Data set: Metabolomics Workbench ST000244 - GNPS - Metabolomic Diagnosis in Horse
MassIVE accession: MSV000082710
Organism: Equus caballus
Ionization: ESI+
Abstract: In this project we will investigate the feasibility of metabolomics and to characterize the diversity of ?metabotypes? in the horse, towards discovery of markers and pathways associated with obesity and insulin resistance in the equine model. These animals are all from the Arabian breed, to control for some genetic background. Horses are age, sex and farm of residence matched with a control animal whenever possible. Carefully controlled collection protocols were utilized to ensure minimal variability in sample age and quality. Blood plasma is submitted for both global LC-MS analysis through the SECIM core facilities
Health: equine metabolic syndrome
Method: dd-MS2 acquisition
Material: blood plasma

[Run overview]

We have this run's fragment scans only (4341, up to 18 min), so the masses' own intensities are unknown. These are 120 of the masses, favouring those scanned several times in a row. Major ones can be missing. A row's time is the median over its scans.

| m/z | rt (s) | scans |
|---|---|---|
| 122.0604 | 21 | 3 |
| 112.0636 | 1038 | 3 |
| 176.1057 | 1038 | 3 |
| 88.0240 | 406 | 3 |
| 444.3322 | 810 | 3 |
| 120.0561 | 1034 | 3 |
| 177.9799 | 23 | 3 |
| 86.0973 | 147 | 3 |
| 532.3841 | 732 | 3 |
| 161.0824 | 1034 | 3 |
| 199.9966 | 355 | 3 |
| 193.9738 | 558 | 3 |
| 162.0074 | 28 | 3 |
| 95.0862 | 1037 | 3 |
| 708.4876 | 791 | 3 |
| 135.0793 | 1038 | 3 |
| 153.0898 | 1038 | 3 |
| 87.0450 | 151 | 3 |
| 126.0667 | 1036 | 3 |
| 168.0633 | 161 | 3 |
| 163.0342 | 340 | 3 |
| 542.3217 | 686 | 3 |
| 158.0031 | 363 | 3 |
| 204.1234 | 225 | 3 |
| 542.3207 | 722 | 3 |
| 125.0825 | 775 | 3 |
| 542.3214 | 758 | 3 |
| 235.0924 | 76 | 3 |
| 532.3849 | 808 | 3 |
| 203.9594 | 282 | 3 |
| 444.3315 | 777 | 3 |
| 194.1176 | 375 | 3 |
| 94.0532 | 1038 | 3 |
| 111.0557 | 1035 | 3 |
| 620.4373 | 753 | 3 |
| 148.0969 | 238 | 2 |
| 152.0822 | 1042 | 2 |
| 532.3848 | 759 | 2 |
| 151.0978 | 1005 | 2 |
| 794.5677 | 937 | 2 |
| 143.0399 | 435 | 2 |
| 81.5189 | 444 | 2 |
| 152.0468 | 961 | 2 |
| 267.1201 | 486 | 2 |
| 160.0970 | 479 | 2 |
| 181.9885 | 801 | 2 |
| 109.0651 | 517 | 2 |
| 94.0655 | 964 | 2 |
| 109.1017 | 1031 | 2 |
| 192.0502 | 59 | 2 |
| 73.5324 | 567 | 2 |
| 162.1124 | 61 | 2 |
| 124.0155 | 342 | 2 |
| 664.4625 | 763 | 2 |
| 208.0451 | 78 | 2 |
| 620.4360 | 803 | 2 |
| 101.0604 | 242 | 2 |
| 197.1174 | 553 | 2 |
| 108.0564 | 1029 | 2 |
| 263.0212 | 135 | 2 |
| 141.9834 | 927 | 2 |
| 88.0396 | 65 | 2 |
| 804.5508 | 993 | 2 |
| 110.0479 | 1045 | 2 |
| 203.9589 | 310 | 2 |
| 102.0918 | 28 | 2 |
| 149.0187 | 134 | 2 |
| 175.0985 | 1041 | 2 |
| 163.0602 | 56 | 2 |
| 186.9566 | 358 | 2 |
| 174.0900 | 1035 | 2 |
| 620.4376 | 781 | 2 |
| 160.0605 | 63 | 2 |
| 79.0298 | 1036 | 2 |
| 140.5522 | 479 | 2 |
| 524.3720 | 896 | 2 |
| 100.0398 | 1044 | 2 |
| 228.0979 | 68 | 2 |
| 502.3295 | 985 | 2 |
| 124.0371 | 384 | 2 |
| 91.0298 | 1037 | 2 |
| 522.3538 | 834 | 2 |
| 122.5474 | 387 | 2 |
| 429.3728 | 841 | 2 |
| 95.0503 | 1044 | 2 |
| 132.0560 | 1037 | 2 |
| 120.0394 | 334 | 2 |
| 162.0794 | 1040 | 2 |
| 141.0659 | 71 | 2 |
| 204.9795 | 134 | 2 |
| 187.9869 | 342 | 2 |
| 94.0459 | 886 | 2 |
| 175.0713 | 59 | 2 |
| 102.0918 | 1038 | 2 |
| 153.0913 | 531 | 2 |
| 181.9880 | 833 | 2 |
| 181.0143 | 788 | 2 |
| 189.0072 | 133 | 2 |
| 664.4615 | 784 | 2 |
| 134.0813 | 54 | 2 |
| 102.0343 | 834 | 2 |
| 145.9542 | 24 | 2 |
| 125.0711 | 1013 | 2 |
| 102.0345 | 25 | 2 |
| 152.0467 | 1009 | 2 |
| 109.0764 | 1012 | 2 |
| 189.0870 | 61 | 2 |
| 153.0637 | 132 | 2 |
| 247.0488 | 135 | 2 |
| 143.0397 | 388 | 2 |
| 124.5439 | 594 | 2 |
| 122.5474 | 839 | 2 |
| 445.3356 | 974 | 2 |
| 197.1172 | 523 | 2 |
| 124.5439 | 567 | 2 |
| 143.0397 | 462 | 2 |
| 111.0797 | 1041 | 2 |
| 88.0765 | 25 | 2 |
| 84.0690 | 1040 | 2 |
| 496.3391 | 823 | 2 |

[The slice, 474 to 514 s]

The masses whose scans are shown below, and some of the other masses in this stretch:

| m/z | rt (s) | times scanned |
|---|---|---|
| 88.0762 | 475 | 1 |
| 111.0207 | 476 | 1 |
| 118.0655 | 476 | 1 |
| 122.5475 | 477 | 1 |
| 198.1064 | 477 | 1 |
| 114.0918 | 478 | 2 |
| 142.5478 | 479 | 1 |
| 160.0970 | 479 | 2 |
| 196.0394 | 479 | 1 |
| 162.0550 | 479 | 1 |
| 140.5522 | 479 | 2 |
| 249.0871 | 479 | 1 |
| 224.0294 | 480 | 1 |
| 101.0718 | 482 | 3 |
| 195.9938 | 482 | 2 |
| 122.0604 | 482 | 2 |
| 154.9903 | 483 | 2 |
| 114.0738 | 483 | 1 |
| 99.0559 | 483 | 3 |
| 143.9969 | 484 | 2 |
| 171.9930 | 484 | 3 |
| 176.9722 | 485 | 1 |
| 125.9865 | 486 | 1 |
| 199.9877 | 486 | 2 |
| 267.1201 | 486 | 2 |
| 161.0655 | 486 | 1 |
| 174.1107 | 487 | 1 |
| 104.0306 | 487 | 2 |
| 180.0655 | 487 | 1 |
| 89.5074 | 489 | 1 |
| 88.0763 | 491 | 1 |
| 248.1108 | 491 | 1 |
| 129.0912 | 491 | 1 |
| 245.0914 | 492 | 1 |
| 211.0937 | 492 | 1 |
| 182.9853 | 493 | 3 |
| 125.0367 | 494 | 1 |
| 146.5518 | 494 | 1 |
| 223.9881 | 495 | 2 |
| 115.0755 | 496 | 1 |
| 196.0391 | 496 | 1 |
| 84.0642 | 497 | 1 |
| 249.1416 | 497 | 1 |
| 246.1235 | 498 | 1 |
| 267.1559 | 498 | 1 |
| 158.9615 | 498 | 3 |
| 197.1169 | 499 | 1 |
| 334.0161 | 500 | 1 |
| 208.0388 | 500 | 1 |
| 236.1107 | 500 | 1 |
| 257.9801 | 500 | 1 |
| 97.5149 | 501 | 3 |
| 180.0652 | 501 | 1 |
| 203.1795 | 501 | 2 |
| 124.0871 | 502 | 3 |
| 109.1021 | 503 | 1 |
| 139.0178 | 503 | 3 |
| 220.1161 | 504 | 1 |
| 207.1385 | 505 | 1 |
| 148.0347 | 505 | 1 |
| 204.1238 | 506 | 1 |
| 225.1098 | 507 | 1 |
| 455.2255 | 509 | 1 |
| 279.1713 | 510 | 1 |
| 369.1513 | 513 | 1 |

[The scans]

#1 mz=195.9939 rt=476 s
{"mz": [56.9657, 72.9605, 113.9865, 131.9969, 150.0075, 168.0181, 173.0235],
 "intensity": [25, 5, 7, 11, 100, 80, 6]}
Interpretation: Likely inorganic or metal-containing ion. This scan alone may not settle the call. (p = 0.75)

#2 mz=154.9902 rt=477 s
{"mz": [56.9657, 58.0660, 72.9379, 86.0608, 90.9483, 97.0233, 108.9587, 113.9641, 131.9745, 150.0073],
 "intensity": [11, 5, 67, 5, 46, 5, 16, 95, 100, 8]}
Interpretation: Likely inorganic or metal-containing ion. (p = 0.80)

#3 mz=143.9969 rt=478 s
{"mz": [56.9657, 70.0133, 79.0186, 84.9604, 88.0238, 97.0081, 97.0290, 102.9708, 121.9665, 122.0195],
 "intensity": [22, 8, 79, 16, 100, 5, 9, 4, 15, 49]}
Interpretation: By mass alone: 97.0290 C5H5O2+, 79.0186 C5H3O+. No confident formula. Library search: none.

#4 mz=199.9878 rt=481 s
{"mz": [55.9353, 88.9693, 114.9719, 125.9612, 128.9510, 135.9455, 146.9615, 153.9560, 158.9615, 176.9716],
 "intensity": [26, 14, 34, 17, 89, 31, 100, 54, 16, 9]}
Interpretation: Likely inorganic or metal-containing ion. (p = 0.80)

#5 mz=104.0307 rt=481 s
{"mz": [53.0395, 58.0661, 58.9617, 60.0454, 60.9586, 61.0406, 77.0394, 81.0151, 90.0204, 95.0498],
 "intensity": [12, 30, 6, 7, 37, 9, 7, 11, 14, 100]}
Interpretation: No confident formula. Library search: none.

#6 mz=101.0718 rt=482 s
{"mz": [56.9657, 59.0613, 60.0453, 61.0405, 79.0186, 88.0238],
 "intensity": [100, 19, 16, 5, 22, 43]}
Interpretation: Mass differences fit C2H2O to 59.0613. By mass alone: 60.0453 C2H6NO+, 59.0613 C2H7N2+. No confident formula. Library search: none.

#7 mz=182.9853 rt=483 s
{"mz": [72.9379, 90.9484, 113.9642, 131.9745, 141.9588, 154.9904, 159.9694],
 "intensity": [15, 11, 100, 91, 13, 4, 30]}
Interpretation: Likely inorganic or metal-containing ion. (p = 0.80)

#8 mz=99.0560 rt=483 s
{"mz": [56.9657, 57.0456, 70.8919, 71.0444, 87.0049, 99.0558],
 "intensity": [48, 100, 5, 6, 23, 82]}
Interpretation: Mass differences fit C2H2O to 57.0456. By mass alone: 57.0456 C2H5N2+. No confident formula. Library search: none.

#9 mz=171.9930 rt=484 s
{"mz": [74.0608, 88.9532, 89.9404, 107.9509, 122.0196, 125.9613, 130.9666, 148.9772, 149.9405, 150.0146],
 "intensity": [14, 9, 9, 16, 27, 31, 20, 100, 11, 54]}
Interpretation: Likely inorganic or metal-containing ion. (p = 0.80)

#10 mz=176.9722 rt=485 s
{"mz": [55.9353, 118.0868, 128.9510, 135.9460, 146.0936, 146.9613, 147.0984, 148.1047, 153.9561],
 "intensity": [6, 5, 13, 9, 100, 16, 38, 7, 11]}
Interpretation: Mass differences fit CH2O to 146.9613. No confident formula. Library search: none.

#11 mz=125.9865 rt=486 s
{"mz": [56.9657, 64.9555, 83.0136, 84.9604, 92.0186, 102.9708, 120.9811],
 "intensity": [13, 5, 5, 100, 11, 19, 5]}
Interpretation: Likely inorganic or metal-containing ion. (p = 0.80)

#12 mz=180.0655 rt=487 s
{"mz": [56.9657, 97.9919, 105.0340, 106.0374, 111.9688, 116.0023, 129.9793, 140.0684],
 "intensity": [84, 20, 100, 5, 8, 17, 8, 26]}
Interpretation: Ion formula probably C9H10NO3+. Some main peaks are unassigned, so the spectrum may be mixed.

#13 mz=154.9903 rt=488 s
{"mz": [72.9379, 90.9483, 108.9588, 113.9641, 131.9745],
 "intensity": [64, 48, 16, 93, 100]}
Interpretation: Likely inorganic or metal-containing ion. (p = 0.80)

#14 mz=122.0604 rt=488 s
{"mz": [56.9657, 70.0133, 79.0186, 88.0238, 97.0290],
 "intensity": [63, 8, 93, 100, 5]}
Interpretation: By mass alone: 79.0186 C5H3O+. No confident formula. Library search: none.

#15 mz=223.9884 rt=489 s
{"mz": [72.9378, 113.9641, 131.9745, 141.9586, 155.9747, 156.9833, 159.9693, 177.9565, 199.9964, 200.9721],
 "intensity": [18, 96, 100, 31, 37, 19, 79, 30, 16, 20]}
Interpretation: Likely inorganic or metal-containing ion. (p = 0.80)

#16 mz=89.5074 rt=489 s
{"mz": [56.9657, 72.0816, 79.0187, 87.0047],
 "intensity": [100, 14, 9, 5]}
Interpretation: No confident formula. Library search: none.

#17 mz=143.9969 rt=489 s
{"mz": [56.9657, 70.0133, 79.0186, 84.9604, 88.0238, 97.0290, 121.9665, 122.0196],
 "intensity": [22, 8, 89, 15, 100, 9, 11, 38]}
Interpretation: By mass alone: 97.0290 C5H5O2+, 79.0186 C5H3O+. No confident formula. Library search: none.

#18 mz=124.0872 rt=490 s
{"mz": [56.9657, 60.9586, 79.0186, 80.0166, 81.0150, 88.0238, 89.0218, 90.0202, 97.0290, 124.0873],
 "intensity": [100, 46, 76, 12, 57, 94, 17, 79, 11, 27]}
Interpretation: Ion formula probably C6H10N3+. This scan alone may not settle the call. Some main peaks are unassigned, so the spectrum may be mixed.

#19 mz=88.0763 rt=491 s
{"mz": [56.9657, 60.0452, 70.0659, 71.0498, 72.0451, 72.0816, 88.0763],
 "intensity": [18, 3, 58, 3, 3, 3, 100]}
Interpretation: C4H10NO+; most likely C4H9NO as [M+H]+. No structure assigned. (p = 0.87).
Possible structures for C4H9NO [M+H]+ (probability): N-ethylacetamide, CCNC(C)=O: 0.43; 3-methylazetidin-2-ol, CC1CNC1O: 0.06; 1-methylazetidin-2-ol, CN1CCC1O: 0.06; 2-methylazetidin-2-ol, CC1(O)CCN1: 0.04; none of these: 0.41
Peak formulas, by exact mass: m/z 88.0763 precursor; m/z 72.0451 C3H6NO+; m/z 71.0498 C4H7O+; m/z 70.0659 C4H8N+; m/z 60.0452 C2H6NO+

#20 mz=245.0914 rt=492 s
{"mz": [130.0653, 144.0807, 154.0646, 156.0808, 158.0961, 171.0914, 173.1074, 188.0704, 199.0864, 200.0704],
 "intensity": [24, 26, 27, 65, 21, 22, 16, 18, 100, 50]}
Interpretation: C13H13N2O3+; most likely C13H12N2O3 as [M+H]+. No structure assigned. (p = 0.91).
Possible structures for C13H12N2O3 [M+H]+ (probability): O=Cn1c2c(c3ccccc31)CC(C(=O)O)NC2: 0.28; 4-(1H-indol-3-yl)-5-oxopyrrolidine-2-carboxylic acid, O=C(O)C1CC(c2c[nH]c3ccccc23)C(=O)N1: 0.09; O=C1Cc2[nH]c3ccccc3c2CC(C(=O)O)N1: 0.05; none of these: 0.58
Peak formulas, by exact mass: m/z 200.0704 C12H10NO2+; m/z 199.0864 C12H11N2O+; m/z 188.0704 C11H10NO2+; m/z 173.1074 C11H13N2+; m/z 171.0914 C11H11N2+; m/z 158.0961 C11H12N+; m/z 156.0808 C11H10N+; m/z 144.0807 C10H10N+; m/z 130.0653 C9H8N+

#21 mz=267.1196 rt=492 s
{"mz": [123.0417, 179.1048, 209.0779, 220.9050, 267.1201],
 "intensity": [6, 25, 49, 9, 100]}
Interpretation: Ion formula C12H20NaO5+; adduct and structure open. This scan alone may not settle the call.

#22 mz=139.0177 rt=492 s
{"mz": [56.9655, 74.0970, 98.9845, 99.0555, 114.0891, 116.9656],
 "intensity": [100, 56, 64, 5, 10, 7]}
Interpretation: Likely inorganic or metal-containing ion. (p = 0.80)

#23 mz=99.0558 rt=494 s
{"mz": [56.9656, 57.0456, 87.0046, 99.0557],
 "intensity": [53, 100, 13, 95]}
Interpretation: C4H7N2O+; most likely C4H6N2O as [M+H]+. No structure assigned. (p = 0.95).
Possible structures for C4H6N2O [M+H]+ (probability): 3,5-dimethyl-1,2,4-oxadiazole, Cc1noc(C)n1: 0.12; none of these: 0.88
Peak formulas, by exact mass: m/z 99.0557 precursor; m/z 57.0456 C2H5N2+

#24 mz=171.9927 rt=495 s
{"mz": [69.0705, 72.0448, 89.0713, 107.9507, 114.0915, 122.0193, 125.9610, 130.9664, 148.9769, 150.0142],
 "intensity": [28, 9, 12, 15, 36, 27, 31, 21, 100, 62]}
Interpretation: Likely inorganic or metal-containing ion. (p = 0.80)

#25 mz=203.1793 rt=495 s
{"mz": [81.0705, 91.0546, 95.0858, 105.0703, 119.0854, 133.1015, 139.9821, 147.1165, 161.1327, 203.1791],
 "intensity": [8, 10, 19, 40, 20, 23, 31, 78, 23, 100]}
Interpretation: Ion formula C15H23+; adduct and structure open. (p = 1.00).
Peak formulas, by exact mass: m/z 203.1791 precursor; m/z 161.1327 C12H17+; m/z 147.1165 C11H15+; m/z 133.1015 C10H13+; m/z 119.0854 C9H11+; m/z 105.0703 C8H9+; m/z 95.0858 C7H11+; m/z 91.0546 C7H7+; m/z 81.0705 C6H9+

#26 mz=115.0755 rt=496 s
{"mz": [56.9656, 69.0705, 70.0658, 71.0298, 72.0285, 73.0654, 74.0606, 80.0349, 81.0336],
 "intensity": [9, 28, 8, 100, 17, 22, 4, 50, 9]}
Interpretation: C6H11O2+; most likely C6H10O2 as [M+H]+. No structure assigned. Some main peaks are unassigned, so the spectrum may be mixed.

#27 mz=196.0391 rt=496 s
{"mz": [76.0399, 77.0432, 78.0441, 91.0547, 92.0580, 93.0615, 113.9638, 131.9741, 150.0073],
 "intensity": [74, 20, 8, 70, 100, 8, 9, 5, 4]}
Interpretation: By mass alone: 76.0399 C2H6NO2+. No confident formula. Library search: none.

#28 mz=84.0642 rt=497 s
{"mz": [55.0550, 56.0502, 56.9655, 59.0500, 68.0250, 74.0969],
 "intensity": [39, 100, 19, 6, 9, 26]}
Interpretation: No confident formula. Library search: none.

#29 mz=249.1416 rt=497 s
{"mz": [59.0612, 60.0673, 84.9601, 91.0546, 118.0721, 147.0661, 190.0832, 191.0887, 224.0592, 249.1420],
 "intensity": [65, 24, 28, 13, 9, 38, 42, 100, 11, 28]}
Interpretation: By mass alone: 91.0546 C7H7+, 59.0612 C2H7N2+. No confident formula. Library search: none.

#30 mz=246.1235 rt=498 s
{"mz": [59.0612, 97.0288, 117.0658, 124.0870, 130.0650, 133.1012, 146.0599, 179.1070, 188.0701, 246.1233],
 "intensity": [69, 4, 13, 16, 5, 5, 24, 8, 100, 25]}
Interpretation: Ion formula probably C13H16N3O2+. This ion alone may not settle the call. (p = 0.62).
Peak formulas, by exact mass: m/z 246.1233 precursor; m/z 179.1070 C11H15O2+; m/z 146.0599 C9H8NO+; m/z 133.1012 C10H13+; m/z 130.0650 C9H8N+; m/z 124.0870 C6H10N3+; m/z 117.0658 C4H9N2O2+; m/z 97.0288 C5H5O2+; m/z 59.0612 C2H7N2+

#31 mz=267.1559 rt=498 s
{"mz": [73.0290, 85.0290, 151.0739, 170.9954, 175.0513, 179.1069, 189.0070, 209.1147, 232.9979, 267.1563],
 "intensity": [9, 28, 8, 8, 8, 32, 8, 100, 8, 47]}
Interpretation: By mass alone: 85.0290 C4H5O2+, 73.0290 C3H5O2+. No confident formula. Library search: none.

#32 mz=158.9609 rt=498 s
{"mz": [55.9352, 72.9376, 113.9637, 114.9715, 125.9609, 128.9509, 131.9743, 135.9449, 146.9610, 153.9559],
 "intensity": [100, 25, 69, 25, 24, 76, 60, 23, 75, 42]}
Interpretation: Likely inorganic or metal-containing ion. (p = 0.80)

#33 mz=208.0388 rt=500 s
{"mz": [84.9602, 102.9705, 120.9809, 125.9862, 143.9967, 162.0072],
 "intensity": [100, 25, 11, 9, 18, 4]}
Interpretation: Likely calcium adduct ion: CaC7H10N3O2+. (p = 0.80)

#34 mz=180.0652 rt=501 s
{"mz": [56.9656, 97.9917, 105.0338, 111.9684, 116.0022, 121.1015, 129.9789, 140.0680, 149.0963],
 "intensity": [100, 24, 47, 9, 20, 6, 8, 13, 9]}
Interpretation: Ion formula probably C9H10NO3+. Some main peaks are unassigned, so the spectrum may be mixed.

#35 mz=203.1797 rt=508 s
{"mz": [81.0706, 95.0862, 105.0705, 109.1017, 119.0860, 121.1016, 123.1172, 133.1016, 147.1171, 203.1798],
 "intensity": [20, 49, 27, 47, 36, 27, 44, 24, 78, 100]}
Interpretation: Ion formula C15H23+; adduct and structure open. (p = 1.00).
Peak formulas, by exact mass: m/z 203.1798 precursor; m/z 147.1171 C11H15+; m/z 133.1016 C10H13+; m/z 123.1172 C9H15+; m/z 121.1016 C9H13+; m/z 119.0860 C9H11+; m/z 109.1017 C8H13+; m/z 105.0705 C8H9+; m/z 95.0862 C7H11+; m/z 81.0706 C6H9+

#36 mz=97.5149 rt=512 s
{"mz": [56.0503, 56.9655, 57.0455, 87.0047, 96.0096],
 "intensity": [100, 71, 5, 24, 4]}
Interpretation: No confident formula. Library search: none.

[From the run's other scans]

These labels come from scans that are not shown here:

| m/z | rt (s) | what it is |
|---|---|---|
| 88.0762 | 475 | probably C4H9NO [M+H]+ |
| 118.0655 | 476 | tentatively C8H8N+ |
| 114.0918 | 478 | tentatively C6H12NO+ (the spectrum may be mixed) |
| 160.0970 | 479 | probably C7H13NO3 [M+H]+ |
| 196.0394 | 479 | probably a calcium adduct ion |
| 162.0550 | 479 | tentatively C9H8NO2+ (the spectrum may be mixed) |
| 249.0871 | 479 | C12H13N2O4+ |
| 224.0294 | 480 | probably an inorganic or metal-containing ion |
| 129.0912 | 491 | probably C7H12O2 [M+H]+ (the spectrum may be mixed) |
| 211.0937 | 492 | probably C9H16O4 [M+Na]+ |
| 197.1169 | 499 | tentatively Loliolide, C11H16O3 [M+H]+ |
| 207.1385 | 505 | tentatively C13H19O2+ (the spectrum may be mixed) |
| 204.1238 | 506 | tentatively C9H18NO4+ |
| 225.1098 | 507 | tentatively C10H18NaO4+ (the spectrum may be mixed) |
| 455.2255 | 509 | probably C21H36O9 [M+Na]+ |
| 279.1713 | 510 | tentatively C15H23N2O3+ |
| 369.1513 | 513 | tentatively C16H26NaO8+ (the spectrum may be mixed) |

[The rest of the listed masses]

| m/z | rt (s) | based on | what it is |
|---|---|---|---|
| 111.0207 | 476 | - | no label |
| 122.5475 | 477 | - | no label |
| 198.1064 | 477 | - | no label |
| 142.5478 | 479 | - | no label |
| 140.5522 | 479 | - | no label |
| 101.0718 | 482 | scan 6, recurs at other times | no label (perhaps background, or a peak's tail) |
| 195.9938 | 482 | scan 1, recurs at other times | probably an inorganic or metal-containing ion (perhaps background, or a peak's tail) |
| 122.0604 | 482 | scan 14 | no label |
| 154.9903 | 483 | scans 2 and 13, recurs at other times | probably an inorganic or metal-containing ion (perhaps background, or a peak's tail) |
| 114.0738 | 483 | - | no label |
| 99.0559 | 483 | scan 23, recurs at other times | probably C4H6N2O [M+H]+ (perhaps background, or a peak's tail) |
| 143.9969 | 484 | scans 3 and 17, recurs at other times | no label (perhaps background, or a peak's tail) |
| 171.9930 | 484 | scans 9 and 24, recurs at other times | probably an inorganic or metal-containing ion (perhaps background, or a peak's tail) |
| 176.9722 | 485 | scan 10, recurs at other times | no label (perhaps background, or a peak's tail) |
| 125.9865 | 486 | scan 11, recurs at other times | probably an inorganic or metal-containing ion (perhaps background, or a peak's tail) |
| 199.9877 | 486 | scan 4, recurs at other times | probably an inorganic or metal-containing ion (perhaps background, or a peak's tail) |
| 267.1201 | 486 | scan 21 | probably C12H20NaO5+ |
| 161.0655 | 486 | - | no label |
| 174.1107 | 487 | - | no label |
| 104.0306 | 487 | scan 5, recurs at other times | no label (perhaps background, or a peak's tail) |
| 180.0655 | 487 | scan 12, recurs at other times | tentatively C9H10NO3+ (the spectrum may be mixed) (perhaps background, or a peak's tail) |
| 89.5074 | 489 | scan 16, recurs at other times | no label (perhaps background, or a peak's tail) |
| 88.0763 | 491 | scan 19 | probably C4H9NO [M+H]+ |
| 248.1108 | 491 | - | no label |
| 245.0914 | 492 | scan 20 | probably C13H12N2O3 [M+H]+ |
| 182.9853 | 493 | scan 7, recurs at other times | probably an inorganic or metal-containing ion (perhaps background, or a peak's tail) |
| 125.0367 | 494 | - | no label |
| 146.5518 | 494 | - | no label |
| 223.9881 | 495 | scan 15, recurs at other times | probably an inorganic or metal-containing ion (perhaps background, or a peak's tail) |
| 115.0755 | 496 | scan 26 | probably C6H10O2 [M+H]+ (the spectrum may be mixed) |
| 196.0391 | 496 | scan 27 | no label |
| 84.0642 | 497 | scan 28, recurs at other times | no label (perhaps background, or a peak's tail) |
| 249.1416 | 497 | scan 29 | no label |
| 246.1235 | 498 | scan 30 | tentatively C13H16N3O2+ |
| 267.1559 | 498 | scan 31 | no label |
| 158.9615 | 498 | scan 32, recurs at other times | probably an inorganic or metal-containing ion (perhaps background, or a peak's tail) |
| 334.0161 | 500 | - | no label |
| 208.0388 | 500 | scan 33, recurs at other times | probably a calcium adduct ion (perhaps background, or a peak's tail) |
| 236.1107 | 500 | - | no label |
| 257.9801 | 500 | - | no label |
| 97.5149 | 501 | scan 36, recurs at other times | no label (perhaps background, or a peak's tail) |
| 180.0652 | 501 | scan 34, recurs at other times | tentatively C9H10NO3+ (the spectrum may be mixed) (perhaps background, or a peak's tail) |
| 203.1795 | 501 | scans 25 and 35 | C15H23+ |
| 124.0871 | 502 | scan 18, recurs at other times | tentatively C6H10N3+ (the spectrum may be mixed) (perhaps background, or a peak's tail) |
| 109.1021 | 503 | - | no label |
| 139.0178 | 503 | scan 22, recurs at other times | probably an inorganic or metal-containing ion (perhaps background, or a peak's tail) |
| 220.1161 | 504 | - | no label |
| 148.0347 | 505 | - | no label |